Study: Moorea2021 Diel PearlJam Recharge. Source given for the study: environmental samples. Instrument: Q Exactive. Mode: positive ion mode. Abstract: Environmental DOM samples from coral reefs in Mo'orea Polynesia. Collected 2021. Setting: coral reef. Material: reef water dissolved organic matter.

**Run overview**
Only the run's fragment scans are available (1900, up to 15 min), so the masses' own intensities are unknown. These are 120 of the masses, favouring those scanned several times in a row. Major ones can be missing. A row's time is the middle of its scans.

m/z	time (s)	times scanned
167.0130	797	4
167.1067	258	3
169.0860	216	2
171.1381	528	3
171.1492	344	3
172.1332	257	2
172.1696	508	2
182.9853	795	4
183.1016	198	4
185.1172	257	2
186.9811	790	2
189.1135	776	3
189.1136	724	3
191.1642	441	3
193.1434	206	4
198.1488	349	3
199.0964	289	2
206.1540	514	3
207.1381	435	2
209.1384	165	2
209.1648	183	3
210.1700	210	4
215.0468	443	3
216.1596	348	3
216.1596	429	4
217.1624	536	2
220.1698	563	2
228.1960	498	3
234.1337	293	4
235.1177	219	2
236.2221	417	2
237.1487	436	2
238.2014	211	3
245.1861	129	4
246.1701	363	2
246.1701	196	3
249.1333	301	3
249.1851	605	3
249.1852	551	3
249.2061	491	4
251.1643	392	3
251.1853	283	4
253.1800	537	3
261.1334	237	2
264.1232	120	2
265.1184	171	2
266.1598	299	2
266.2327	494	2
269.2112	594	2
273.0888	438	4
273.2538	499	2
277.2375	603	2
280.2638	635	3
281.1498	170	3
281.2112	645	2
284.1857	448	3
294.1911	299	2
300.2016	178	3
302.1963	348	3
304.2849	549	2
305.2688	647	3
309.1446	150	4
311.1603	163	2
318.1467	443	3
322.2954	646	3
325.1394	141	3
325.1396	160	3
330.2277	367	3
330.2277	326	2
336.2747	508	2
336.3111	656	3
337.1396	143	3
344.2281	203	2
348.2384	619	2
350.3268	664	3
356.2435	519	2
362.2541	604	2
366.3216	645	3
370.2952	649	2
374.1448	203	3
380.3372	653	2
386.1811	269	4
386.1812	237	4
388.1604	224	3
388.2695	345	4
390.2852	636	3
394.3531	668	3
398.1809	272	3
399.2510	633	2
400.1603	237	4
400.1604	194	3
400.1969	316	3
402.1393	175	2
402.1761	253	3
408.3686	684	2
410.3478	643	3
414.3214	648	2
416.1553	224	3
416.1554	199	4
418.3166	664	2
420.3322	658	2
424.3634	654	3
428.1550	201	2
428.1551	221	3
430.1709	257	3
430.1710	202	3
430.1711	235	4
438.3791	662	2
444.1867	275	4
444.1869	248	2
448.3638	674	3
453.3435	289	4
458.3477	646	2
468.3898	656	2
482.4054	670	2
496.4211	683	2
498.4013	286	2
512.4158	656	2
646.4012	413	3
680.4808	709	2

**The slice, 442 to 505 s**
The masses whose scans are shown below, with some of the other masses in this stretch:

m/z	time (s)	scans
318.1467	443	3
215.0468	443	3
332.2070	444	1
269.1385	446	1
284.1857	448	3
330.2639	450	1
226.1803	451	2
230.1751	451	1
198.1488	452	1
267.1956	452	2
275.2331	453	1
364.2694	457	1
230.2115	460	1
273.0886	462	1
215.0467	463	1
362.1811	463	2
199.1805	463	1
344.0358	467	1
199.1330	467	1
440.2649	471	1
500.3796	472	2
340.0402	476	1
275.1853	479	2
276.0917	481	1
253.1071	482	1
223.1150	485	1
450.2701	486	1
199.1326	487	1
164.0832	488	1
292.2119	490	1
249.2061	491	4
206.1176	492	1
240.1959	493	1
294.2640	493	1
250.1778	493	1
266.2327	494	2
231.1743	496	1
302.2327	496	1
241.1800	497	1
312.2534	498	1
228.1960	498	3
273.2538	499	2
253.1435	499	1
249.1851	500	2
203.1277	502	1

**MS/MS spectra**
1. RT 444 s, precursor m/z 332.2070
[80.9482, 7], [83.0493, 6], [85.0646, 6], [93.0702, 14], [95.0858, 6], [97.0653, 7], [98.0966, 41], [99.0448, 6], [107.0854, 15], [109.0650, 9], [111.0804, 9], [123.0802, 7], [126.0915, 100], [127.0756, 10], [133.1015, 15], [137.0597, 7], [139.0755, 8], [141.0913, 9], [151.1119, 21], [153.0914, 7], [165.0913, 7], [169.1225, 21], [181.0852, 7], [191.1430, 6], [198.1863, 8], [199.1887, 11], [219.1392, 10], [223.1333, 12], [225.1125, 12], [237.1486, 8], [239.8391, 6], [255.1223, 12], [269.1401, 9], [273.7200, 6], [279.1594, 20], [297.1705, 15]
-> The ion is C16H30NO6+. Estimated probability 0.91.
Assigned peaks:
297.1705 = C16H25O5+ (H2O + NH3 lost)
279.1594 = C16H23O4+ (2 H2O + NH3 lost)
255.1223 = C13H19O5+
237.1486 = C14H21O3+
223.1333 = C13H19O3+
219.1392 = C14H19O2+
198.1863 = C12H24NO+
191.1430 = C13H19O+
181.0852 = C10H13O3+
169.1225 = C10H17O2+
165.0913 = C10H13O2+
153.0914 = C9H13O2+
151.1119 = C10H15O+
141.0913 = C8H13O2+
139.0755 = C8H11O2+
137.0597 = C8H9O2+
133.1015 = C10H13+
127.0756 = C7H11O2+
123.0802 = C8H11O+
111.0804 = C7H11O+
109.0650 = C7H9O+
107.0854 = C8H11+
99.0448 = C5H7O2+
97.0653 = C6H9O+
95.0858 = C7H11+
93.0702 = C7H9+
85.0646 = C5H9O+
83.0493 = C5H7O+

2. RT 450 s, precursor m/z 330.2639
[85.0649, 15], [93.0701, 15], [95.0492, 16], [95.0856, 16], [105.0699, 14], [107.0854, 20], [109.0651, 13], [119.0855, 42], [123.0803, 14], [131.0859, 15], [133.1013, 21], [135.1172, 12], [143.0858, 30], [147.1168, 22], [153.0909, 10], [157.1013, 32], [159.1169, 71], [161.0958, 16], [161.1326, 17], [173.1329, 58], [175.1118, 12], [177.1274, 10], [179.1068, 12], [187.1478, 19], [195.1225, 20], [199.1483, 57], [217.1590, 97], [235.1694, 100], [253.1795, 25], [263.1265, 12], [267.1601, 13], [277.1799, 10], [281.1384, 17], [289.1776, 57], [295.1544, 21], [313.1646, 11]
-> Likely formula C18H32O4 ([M+NH4]+, ion C18H36NO4+). Estimated probability 0.88.
Assigned peaks:
253.1795 = C15H25O3+
235.1694 = C15H23O2+
217.1590 = C15H21O+
199.1483 = C15H19+
179.1068 = C11H15O2+
177.1274 = C12H17O+
175.1118 = C12H15O+
173.1329 = C13H17+
161.1326 = C12H17+
161.0958 = C11H13O+
159.1169 = C12H15+
157.1013 = C12H13+
153.0909 = C9H13O2+
147.1168 = C11H15+
143.0858 = C11H11+
135.1172 = C10H15+
133.1013 = C10H13+
131.0859 = C10H11+
123.0803 = C8H11O+
119.0855 = C9H11+
109.0651 = C7H9O+
107.0854 = C8H11+
105.0699 = C8H9+
95.0856 = C7H11+
95.0492 = C6H7O+
93.0701 = C7H9+
85.0649 = C5H9O+

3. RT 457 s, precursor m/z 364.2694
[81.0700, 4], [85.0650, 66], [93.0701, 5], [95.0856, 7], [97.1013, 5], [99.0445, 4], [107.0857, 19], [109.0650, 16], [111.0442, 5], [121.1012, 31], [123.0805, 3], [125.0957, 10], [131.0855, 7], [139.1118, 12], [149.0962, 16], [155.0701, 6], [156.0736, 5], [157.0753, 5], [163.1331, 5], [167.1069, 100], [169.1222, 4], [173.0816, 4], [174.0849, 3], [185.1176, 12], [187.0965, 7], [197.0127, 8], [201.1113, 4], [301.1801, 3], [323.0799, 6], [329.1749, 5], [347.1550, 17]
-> Likely formula C18H34O6 ([M+NH4]+, ion C18H38NO6+). Estimated probability 0.96.
Assigned peaks:
187.0965 = C9H15O4+
185.1176 = C10H17O3+
167.1069 = C10H15O2+
163.1331 = C8H19O3+
155.0701 = C8H11O3+
149.0962 = C10H13O+
139.1118 = C9H15O+
131.0855 = C10H11+
125.0957 = C8H13O+
121.1012 = C9H13+
111.0442 = C6H7O2+
109.0650 = C7H9O+
107.0857 = C8H11+
97.1013 = C7H13+
95.0856 = C7H11+
93.0701 = C7H9+
85.0650 = C5H9O+

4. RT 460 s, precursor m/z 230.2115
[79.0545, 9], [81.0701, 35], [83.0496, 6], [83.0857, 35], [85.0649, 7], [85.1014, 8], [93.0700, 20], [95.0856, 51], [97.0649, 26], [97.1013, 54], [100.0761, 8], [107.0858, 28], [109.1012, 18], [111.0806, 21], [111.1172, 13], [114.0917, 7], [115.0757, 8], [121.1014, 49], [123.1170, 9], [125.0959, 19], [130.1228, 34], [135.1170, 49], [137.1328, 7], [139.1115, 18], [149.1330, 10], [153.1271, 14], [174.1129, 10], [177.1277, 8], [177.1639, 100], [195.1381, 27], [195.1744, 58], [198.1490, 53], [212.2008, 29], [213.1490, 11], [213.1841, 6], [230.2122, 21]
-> The ion is C13H28NO2+. Estimated probability 0.99. Likely class: Fatty Acyls.
Assigned peaks:
230.2122 = precursor
212.2008 = C13H26NO+ (H2O lost)
195.1744 = C13H23O+ (H2O + NH3 lost)
177.1639 = C13H21+ (2 H2O + NH3 lost)
153.1271 = C10H17O+
149.1330 = C11H17+
137.1328 = C10H17+
135.1170 = C10H15+
130.1228 = C7H16NO+
125.0959 = C8H13O+
123.1170 = C9H15+
121.1014 = C9H13+
115.0757 = C6H11O2+
114.0917 = C6H12NO+
111.1172 = C8H15+
111.0806 = C7H11O+
109.1012 = C8H13+
107.0858 = C8H11+
100.0761 = C5H10NO+
97.1013 = C7H13+
97.0649 = C6H9O+
95.0856 = C7H11+
93.0700 = C7H9+
85.1014 = C6H13+
85.0649 = C5H9O+
83.0857 = C6H11+
83.0496 = C5H7O+
81.0701 = C6H9+
79.0545 = C6H7+

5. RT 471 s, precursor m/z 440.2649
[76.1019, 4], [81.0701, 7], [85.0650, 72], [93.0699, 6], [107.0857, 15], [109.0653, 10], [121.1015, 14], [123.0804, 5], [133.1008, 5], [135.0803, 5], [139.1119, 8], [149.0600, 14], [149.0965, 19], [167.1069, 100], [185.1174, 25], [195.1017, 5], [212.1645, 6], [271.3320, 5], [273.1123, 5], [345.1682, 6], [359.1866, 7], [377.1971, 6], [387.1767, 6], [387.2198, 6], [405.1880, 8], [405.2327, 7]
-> Likely formula C23H34O7 ([M+NH4]+, ion C23H38NO7+). Estimated probability 0.93.
Assigned peaks:
377.1971 = C21H29O6+
359.1866 = C21H27O5+
212.1645 = C12H22NO2+
195.1017 = C11H15O3+
185.1174 = C10H17O3+
167.1069 = C10H15O2+
149.0965 = C10H13O+
149.0600 = C9H9O2+
139.1119 = C9H15O+
135.0803 = C9H11O+
133.1008 = C10H13+
123.0804 = C8H11O+
121.1015 = C9H13+
109.0653 = C7H9O+
107.0857 = C8H11+
93.0699 = C7H9+
85.0650 = C5H9O+
81.0701 = C6H9+

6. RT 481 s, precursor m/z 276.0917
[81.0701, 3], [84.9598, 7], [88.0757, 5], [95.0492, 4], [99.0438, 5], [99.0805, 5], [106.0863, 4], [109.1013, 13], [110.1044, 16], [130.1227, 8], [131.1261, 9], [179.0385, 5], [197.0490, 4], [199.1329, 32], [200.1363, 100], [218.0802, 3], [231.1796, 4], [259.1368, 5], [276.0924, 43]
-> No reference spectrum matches. No formula scored well. Low-mass fragments fit 130.1227 C7H16NO+, 109.1013 C8H13+, 99.0805 C6H11O+.

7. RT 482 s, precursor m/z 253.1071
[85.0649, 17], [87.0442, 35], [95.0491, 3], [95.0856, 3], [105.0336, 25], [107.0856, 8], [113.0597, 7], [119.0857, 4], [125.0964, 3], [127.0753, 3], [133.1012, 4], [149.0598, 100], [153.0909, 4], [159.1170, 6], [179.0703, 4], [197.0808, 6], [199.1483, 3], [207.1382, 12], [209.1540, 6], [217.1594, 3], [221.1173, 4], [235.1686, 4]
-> Likely formula C13H16O5 ([M+H]+, ion C13H17O5+). Estimated probability 0.96. Likely class: Benzene and substituted derivatives.
Assigned peaks:
197.0808 = C10H13O4+ (C3H4O lost)
153.0909 = C9H13O2+
149.0598 = C9H9O2+
133.1012 = C10H13+
119.0857 = C9H11+
113.0597 = C6H9O2+
107.0856 = C8H11+
105.0336 = C7H5O+
87.0442 = C4H7O2+
85.0649 = C5H9O+
Chance of each structure for C13H16O5 [M+H]+:
17% 2-(2-acetyloxyethoxy)ethyl benzoate, CC(=O)OCCOCCOC(=O)c1ccccc1 (in silico)
5% 2-hydroxyethyl 2-(2-phenyl-1,3-dioxolan-2-yl)acetate, O=C(CC1(c2ccccc2)OCCO1)OCCO
78% none of these

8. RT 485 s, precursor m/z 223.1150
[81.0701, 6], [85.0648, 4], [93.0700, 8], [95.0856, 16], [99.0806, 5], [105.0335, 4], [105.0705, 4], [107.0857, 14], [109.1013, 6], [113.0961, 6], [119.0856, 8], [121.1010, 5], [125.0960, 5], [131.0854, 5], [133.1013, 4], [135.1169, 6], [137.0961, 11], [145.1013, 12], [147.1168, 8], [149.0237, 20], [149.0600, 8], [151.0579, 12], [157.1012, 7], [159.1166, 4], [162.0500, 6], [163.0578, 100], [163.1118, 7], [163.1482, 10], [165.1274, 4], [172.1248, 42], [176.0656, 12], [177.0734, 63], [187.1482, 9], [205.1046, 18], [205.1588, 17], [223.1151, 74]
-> The ion is C13H19OS+. Estimated probability 0.97.
Assigned peaks:
223.1151 = precursor
205.1046 = C13H17S+ (H2O lost)
177.0734 = C11H13S+ (C2H6O lost)
176.0656 = C11H12S+•
172.1248 = C13H16+•
165.1274 = C11H17O+ (C2H2S lost)
163.1482 = C12H19+ (COS lost)
163.1118 = C11H15O+ (C2H4S lost)
163.0578 = C10H11S+ (C3H8O lost)
159.1166 = C12H15+ (CH4OS lost)
157.1012 = C12H13+
151.0579 = C9H11S+ (C4H8O lost)
147.1168 = C11H15+ (C2H4OS lost)
145.1013 = C11H13+ (C2H6OS lost)
137.0961 = C9H13O+ (C4H6S lost)
135.1169 = C10H15+ (C3H4OS lost)
133.1013 = C10H13+ (C3H6OS lost)
131.0854 = C10H11+ (C3H8OS lost)
125.0960 = C8H13O+ (C5H6S lost)
121.1010 = C9H13+
119.0856 = C9H11+
113.0961 = C7H13O+
109.1013 = C8H13+
107.0857 = C8H11+
105.0705 = C8H9+
105.0335 = C7H5O+
99.0806 = C6H11O+
95.0856 = C7H11+
93.0700 = C7H9+
85.0648 = C5H9O+
81.0701 = C6H9+

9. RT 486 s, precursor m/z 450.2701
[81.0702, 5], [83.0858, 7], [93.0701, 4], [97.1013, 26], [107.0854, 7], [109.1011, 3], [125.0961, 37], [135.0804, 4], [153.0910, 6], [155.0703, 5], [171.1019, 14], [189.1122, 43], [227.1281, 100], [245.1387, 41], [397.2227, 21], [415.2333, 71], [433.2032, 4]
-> Tentative composition C21H40NO9+.
Assigned peaks:
415.2333 = C21H35O8+ (H2O + NH3 lost)
397.2227 = C21H33O7+ (2 H2O + NH3 lost)
245.1387 = C12H21O5+
227.1281 = C12H19O4+
189.1122 = C9H17O4+
171.1019 = C9H15O3+
155.0703 = C8H11O3+
153.0910 = C9H13O2+
135.0804 = C9H11O+
125.0961 = C8H13O+
107.0854 = C8H11+
97.1013 = C7H13+
83.0858 = C6H11+
81.0702 = C6H9+

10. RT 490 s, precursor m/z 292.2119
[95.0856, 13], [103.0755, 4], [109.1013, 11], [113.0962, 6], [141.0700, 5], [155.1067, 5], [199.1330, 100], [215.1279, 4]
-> The ion is C14H30NO5+. Estimated probability 0.97. Likely class: Fatty Acyls.
Assigned peaks:
215.1279 = C11H19O4+
199.1330 = C11H19O3+
155.1067 = C9H15O2+
141.0700 = C11H9+
113.0962 = C7H13O+
109.1013 = C8H13+
103.0755 = C5H11O2+
95.0856 = C7H11+

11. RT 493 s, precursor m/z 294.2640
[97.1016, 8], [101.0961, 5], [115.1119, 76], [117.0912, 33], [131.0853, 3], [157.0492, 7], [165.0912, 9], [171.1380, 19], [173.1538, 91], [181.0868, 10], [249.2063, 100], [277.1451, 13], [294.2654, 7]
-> Likely formula C15H32O4 ([M+NH4]+, ion C15H36NO4+). Estimated probability 0.90.
Assigned peaks:
294.2654 = precursor
249.2063 = C13H29O4+ (C2H7N lost)
117.0912 = C6H13O2+
115.1119 = C7H15O+
101.0961 = C6H13O+
97.1016 = C7H13+
Chance of each structure for C15H32O4 [M+NH4]+:
11% 1-[2-[2-(2-ethoxypropoxy)propoxy]propoxy]butane, CCCCOCC(C)OCC(C)OCC(C)OCC
89% none of these

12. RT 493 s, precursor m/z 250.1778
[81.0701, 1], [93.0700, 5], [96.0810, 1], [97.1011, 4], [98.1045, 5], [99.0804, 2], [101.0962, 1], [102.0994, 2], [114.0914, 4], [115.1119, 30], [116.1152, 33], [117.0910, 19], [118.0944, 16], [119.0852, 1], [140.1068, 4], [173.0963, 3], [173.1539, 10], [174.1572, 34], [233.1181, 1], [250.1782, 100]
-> The ion is C13H25NNaO2+. Another ion of the same compound would help confirm this.

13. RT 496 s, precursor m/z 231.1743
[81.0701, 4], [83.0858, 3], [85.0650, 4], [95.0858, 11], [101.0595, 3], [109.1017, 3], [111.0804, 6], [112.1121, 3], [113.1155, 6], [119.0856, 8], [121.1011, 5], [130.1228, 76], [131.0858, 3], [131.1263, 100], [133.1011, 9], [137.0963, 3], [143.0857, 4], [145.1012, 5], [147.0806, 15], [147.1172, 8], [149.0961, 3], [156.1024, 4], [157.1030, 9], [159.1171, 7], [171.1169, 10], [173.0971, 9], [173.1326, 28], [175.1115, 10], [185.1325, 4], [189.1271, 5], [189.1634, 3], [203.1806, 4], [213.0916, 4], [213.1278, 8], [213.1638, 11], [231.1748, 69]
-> The ion is C16H23O+. Some main peaks are unassigned, so the spectrum may be mixed.

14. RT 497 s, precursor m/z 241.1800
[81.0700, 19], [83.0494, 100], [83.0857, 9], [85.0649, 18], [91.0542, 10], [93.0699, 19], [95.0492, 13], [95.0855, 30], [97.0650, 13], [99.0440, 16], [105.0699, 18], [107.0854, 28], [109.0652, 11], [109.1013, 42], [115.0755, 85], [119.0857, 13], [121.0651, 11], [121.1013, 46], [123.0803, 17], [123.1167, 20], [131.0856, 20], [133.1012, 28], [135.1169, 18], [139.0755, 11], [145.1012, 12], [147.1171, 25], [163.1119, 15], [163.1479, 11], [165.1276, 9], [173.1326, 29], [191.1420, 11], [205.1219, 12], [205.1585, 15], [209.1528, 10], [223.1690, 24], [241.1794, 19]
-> Tentative composition C14H25O3+. Another ion of the same compound would help confirm this. Estimated probability 0.85.
Assigned peaks:
241.1794 = precursor
223.1690 = C14H23O2+ (H2O lost)
205.1585 = C14H21O+ (2 H2O lost)
173.1326 = C13H17+
165.1276 = C11H17O+ (C3H8O2 lost)
163.1479 = C12H19+ (C2H6O3 lost)
163.1119 = C11H15O+
147.1171 = C11H15+
145.1012 = C11H13+
139.0755 = C8H11O2+
135.1169 = C10H15+
131.0856 = C10H11+
123.1167 = C9H15+
123.0803 = C8H11O+
121.1013 = C9H13+
121.0651 = C8H9O+
119.0857 = C9H11+
115.0755 = C6H11O2+
109.1013 = C8H13+
109.0652 = C7H9O+
107.0854 = C8H11+
105.0699 = C8H9+
99.0440 = C5H7O2+
97.0650 = C6H9O+
95.0855 = C7H11+
95.0492 = C6H7O+
93.0699 = C7H9+
91.0542 = C7H7+
85.0649 = C5H9O+
83.0857 = C6H11+
83.0494 = C5H7O+
81.0700 = C6H9+

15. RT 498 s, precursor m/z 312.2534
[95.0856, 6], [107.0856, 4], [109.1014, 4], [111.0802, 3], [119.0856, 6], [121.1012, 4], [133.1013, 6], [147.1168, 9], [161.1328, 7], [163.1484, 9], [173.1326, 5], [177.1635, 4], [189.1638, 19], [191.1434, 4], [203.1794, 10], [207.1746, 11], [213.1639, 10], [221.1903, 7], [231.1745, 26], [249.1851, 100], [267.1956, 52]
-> Likely formula C18H30O3 ([M+NH4]+, ion C18H34NO3+). Estimated probability 0.88.
Assigned peaks:
267.1956 = C16H27O3+ (C2H7N lost)
249.1851 = C16H25O2+
231.1745 = C16H23O+
221.1903 = C15H25O+ (C3H9NO2 lost)
213.1639 = C16H21+
207.1746 = C14H23O+
203.1794 = C15H23+
177.1635 = C13H21+
163.1484 = C12H19+
161.1328 = C12H17+
147.1168 = C11H15+
133.1013 = C10H13+
121.1012 = C9H13+
119.0856 = C9H11+
109.1014 = C8H13+
95.0856 = C7H11+

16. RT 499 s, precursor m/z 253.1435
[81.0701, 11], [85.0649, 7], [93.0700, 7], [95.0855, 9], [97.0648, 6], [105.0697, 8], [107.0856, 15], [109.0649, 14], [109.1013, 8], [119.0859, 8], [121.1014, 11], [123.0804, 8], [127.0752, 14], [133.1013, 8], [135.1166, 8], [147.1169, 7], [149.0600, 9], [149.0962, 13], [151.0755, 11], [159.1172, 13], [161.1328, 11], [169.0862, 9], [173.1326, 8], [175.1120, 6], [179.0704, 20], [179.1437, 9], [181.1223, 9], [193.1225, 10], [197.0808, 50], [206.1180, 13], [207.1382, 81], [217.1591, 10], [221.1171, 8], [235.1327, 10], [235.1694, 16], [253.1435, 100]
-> Likely formula C14H20O4 ([M+H]+, ion C14H21O4+). Estimated probability 0.89.
Assigned peaks:
253.1435 = precursor
235.1327 = C14H19O3+ (H2O lost)
221.1171 = C13H17O3+ (CH4O lost)
207.1382 = C13H19O2+ (CH2O2 lost)
197.0808 = C10H13O4+ (C4H8 lost)
193.1225 = C12H17O2+ (C2H4O2 lost)
181.1223 = C11H17O2+ (C3H4O2 lost)
179.1437 = C12H19O+ (C2H2O3 lost)
179.0704 = C10H11O3+ (C4H10O lost)
175.1120 = C12H15O+ (C2H6O3 lost)
173.1326 = C13H17+ (CH4O4 lost)
169.0862 = C9H13O3+ (C5H8O lost)
161.1328 = C12H17+ (C2H4O4 lost)
159.1172 = C12H15+ (C2H6O4 lost)
151.0755 = C9H11O2+
149.0962 = C10H13O+
149.0600 = C9H9O2+
147.1169 = C11H15+
135.1166 = C10H15+
133.1013 = C10H13+
127.0752 = C7H11O2+
123.0804 = C8H11O+
121.1014 = C9H13+
119.0859 = C9H11+
109.1013 = C8H13+
109.0649 = C7H9O+
107.0856 = C8H11+
105.0697 = C8H9+
97.0648 = C6H9O+
95.0855 = C7H11+
93.0700 = C7H9+
85.0649 = C5H9O+
81.0701 = C6H9+

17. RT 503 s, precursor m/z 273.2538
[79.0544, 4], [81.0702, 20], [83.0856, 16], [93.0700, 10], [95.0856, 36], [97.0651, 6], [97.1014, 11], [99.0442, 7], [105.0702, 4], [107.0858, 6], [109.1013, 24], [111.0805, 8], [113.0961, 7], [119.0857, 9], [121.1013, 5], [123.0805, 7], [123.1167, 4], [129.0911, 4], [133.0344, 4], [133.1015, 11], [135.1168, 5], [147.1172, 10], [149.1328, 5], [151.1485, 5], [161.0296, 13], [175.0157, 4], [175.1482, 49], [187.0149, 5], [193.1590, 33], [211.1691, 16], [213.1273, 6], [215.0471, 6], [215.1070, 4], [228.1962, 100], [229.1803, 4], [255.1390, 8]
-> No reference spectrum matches. Formula candidates: C15H33N2O2+ 0.11. Precursor loses C2H7N to 228.1962. Low-mass fragments fit 151.1485 C11H19+, 113.0961 C7H13O+, 109.1013 C8H13+, 97.1014 C7H13+, 95.0856 C7H11+, 83.0856 C6H11+, 81.0702 C6H9+.

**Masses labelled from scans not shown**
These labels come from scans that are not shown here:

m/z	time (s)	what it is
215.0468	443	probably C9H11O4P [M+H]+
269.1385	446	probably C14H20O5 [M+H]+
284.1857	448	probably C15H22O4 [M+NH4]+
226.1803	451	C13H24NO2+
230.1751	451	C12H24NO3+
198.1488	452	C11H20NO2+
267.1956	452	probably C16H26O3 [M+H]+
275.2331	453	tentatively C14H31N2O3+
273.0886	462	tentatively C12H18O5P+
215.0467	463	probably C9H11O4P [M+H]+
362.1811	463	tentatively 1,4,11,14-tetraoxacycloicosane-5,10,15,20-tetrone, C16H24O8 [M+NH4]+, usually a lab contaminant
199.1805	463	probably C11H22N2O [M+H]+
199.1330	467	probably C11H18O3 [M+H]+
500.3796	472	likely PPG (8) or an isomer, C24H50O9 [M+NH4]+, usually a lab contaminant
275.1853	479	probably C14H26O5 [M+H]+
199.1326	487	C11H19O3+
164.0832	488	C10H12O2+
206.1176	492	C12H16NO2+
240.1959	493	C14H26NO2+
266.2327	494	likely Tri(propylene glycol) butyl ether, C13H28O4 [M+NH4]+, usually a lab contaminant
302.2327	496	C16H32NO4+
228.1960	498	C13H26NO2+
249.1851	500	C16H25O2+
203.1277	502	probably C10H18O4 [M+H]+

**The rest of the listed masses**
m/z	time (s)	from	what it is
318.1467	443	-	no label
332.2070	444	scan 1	C16H30NO6+
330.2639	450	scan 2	probably C18H32O4 [M+NH4]+
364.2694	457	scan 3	probably C18H34O6 [M+NH4]+
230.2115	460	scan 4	C13H28NO2+
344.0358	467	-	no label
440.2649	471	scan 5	probably C23H34O7 [M+NH4]+
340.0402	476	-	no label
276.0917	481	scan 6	no label
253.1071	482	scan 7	probably C13H16O5 [M+H]+
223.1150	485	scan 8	C13H19OS+
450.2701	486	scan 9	tentatively C21H40NO9+
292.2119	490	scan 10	C14H30NO5+
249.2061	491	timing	probably [M+H]+ of the molecule that gives 266.2327 (likely Tri(propylene glycol) butyl ether), usually a lab contaminant
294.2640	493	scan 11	probably C15H32O4 [M+NH4]+
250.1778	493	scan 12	probably C13H25NNaO2+
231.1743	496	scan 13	probably C16H23O+ (the spectrum may be mixed)
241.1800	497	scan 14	tentatively C14H25O3+
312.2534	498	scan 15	probably C18H30O3 [M+NH4]+
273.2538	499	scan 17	no label
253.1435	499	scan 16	probably C14H20O4 [M+H]+

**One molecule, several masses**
- At 494 s, 2 masses probably come from one molecule, likely Tri(propylene glycol) butyl ether (C13H28O4), usually a lab contaminant: 266.2327 [M+NH4]+ and 249.2061 [M+H]+.